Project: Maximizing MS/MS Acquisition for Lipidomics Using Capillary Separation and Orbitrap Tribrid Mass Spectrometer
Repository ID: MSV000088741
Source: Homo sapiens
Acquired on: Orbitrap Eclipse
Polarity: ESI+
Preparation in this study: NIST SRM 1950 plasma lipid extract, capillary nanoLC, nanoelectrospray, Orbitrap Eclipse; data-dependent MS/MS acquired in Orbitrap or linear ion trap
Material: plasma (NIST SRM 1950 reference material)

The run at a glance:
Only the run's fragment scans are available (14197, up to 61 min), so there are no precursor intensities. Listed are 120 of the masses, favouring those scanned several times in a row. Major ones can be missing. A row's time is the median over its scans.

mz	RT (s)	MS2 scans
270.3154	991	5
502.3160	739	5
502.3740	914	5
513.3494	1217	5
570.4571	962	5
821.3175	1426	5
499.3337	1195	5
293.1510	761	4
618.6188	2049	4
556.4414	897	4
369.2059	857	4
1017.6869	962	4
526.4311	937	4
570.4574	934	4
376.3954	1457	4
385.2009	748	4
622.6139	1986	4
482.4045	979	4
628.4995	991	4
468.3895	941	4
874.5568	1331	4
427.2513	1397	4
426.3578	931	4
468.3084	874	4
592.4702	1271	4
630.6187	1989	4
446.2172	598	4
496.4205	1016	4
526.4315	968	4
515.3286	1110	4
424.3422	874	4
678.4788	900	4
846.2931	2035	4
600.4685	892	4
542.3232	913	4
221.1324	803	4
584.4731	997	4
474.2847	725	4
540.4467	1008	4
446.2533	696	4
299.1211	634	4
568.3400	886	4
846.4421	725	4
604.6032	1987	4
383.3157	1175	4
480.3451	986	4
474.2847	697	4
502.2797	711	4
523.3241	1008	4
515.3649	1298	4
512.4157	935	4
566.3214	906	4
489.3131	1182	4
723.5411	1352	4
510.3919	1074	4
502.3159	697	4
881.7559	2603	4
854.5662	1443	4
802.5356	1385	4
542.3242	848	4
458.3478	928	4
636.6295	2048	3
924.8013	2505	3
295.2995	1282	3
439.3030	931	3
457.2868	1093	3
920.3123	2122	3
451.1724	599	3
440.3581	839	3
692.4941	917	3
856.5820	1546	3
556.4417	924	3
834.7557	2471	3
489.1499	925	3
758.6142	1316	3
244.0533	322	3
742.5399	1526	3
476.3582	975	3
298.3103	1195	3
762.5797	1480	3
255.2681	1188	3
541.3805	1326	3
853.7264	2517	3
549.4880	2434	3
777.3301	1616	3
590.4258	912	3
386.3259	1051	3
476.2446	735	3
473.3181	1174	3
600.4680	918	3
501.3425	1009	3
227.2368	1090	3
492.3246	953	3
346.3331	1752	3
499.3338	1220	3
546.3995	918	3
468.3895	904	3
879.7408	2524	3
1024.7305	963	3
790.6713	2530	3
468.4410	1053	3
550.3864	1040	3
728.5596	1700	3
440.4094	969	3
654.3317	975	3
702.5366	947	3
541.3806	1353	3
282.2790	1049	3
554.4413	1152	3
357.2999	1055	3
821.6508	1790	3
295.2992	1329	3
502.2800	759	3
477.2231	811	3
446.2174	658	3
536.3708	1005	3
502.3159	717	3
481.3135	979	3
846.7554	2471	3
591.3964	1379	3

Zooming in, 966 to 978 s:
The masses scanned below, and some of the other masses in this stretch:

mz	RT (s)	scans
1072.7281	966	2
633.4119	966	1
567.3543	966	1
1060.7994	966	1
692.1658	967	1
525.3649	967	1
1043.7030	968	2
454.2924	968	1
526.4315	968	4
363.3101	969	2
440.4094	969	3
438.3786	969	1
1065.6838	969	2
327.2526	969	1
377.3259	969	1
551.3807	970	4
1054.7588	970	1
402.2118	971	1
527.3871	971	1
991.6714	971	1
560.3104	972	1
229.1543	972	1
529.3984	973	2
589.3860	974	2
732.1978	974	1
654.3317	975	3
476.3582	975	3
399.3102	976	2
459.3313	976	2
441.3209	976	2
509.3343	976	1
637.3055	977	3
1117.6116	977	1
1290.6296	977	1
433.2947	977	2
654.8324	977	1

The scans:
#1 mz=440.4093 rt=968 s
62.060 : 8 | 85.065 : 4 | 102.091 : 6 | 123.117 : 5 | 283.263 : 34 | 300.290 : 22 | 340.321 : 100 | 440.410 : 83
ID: C27H54NO3+; most likely C27H53NO3 as [M+H]+. No structure assigned.

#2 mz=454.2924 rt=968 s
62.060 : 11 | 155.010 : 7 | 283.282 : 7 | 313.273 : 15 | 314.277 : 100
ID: Ion formula C21H45NO7P+; adduct and structure open.

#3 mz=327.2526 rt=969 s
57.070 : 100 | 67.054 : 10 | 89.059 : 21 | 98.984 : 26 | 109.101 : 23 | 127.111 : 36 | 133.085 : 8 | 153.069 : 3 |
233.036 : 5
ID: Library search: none. Formula candidates: C19H35O4+ 0.86. Top candidate: [M+H]+ of C19H34O4. If C19H35O4+: fragments: 127.111 C8H15O+, 109.101 C8H13+, 67.054 C5H7+, 57.070 C4H9+.

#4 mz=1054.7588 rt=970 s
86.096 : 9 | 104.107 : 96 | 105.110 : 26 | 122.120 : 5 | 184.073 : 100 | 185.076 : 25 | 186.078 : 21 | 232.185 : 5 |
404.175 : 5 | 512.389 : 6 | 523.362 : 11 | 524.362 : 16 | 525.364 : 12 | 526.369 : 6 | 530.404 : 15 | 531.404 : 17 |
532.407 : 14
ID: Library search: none. No confident formula. Small ions: 104.107 C5H14NO+, 86.096 C5H12N+.

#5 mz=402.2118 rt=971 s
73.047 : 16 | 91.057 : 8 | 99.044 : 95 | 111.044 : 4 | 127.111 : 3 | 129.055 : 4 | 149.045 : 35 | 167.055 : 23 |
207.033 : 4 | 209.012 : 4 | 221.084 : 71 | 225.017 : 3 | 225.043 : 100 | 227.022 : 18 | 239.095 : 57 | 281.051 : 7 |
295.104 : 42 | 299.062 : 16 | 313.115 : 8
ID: Reads as siloxane background ion.

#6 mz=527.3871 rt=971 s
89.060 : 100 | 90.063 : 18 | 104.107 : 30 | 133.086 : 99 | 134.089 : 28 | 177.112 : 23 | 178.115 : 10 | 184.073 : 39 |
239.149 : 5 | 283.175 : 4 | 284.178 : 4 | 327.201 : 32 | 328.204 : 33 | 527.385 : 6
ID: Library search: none. No confident formula. Small ions: 133.086 C6H13O3+, 104.107 C5H14NO+, 89.060 C4H9O2+.

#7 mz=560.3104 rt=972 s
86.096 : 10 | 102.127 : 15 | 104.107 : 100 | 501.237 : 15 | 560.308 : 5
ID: Probably LPC 18:1, C26H52NO7P, as [M+K]+.
Peak formulas, by exact mass: 86.096 C5H12N+; 102.127 C6H16N+; 104.107 C5H14NO+; 501.237 C23H43KO7P+ (loss of C3H9N); 560.308 precursor

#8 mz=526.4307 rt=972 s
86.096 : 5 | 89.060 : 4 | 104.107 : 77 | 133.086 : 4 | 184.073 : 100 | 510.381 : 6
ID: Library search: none. No confident formula. Small ions: 104.107 C5H14NO+, 86.096 C5H12N+.

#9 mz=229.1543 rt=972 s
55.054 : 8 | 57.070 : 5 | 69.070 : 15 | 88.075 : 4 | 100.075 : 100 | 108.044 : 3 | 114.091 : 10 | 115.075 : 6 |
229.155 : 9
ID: Ion formula probably C11H21N2O3+.
Peak formulas, by exact mass: 55.054 C4H7+; 57.070 C4H9+; 69.070 C5H9+; 88.075 C4H10NO+; 100.075 C5H10NO+; 114.091 C6H12NO+; 115.075 C6H11O2+; 229.155 precursor

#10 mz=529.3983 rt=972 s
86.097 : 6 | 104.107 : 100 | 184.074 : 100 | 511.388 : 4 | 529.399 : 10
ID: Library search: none. No confident formula. Small ions: 104.107 C5H14NO+, 86.097 C5H12N+.

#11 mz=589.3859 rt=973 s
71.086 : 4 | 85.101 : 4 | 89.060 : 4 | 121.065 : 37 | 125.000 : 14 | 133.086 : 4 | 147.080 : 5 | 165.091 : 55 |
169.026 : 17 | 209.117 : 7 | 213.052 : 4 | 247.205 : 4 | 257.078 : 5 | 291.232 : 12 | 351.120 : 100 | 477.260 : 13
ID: C31H58O8P+; most likely C31H57O8P as [M+H]+. No structure assigned.
Peak formulas, by exact mass: 71.086 C5H11+; 85.101 C6H13+; 121.065 C8H9O+; 125.000 C2H6O4P+; 147.080 C10H11O+; 165.091 C10H13O2+; 169.026 C4H10O5P+; 209.117 C12H17O3+; 213.052 C6H14O6P+; 247.205 C17H27O+; 257.078 C8H18O7P+; 291.232 C19H31O2+; 351.120 C14H24O8P+; 477.260 C23H42O8P+

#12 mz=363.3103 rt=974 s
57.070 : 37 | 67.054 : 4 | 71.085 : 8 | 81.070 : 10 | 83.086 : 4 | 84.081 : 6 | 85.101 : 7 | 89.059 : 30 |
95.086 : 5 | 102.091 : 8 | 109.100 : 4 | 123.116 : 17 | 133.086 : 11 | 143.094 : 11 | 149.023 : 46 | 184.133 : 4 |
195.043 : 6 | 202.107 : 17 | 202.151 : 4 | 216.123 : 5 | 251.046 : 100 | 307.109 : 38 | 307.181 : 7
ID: Ion formula probably C20H43O5+. Much of the strong signal is not assigned to this ion.

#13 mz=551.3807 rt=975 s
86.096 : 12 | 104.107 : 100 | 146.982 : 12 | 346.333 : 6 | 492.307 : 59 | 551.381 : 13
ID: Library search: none. No confident formula. Small ions: 104.107 C5H14NO+, 86.096 C5H12N+.

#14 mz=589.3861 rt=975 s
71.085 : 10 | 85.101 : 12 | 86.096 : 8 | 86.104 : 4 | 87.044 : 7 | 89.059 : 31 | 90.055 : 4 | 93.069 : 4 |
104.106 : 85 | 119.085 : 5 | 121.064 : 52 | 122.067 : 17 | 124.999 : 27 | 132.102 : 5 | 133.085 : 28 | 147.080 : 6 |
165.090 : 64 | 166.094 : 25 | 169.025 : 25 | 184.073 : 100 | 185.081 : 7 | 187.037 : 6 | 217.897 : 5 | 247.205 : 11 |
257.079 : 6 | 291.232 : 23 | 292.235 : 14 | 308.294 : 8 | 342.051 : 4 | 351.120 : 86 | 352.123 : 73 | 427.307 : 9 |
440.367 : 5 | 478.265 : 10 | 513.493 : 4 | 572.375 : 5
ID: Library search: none. No confident formula. Small ions: 133.085 C6H13O3+, 121.064 C8H9O+, 104.106 C5H14NO+, 89.059 C4H9O2+, 87.044 C4H7O2+, 86.096 C5H12N+, 85.101 C6H13+, 71.085 C5H11+.

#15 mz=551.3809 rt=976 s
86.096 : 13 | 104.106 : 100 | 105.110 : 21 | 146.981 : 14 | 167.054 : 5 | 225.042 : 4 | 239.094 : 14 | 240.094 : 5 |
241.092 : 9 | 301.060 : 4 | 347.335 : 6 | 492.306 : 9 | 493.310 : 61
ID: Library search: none. No confident formula. Small ions: 104.106 C5H14NO+, 86.096 C5H12N+.

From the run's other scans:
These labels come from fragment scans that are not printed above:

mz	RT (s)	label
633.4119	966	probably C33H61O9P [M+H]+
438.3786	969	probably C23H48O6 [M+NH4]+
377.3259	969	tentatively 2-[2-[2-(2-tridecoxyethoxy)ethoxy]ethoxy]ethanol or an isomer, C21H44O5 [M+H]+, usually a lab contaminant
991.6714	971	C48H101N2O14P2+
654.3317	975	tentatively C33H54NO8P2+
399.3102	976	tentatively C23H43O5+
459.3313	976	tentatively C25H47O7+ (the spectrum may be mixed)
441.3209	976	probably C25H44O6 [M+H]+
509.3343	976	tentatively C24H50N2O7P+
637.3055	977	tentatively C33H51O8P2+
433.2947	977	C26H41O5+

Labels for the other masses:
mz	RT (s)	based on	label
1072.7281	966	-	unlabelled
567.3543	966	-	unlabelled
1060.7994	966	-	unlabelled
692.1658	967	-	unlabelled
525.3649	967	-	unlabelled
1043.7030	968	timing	probably [2M+H]+ of the molecule that gives 560.3104 (likely LPC 18:1)
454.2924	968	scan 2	probably C21H45NO7P+
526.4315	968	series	likely an ethoxylated polymer, one of a series 44.026 Da apart in neutral mass
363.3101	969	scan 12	tentatively C20H43O5+ (the spectrum may be mixed)
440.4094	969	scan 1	probably C27H53NO3 [M+H]+
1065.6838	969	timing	probably [2M+Na]+ of the molecule that gives 560.3104 (likely LPC 18:1)
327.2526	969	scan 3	unlabelled
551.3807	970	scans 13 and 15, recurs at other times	unlabelled (perhaps background, or a peak's tail)
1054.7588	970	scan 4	unlabelled
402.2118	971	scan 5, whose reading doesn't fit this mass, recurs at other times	unlabelled (perhaps background, or a peak's tail)
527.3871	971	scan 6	unlabelled
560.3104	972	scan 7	likely LPC 18:1, C26H52NO7P [M+K]+
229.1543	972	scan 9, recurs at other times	tentatively C11H21N2O3+ (perhaps background, or a peak's tail)
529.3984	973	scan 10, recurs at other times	unlabelled (perhaps background, or a peak's tail)
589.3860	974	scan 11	probably C31H57O8P [M+H]+
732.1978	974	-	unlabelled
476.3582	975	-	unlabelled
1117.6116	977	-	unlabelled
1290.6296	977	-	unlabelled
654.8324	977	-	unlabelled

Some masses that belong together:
- At 972 s, 3 masses probably come from one molecule, likely LPC 18:1 (C26H52NO7P): 560.3104 [M+K]+, 1043.7030 [2M+H]+ and 1065.6838 [2M+Na]+.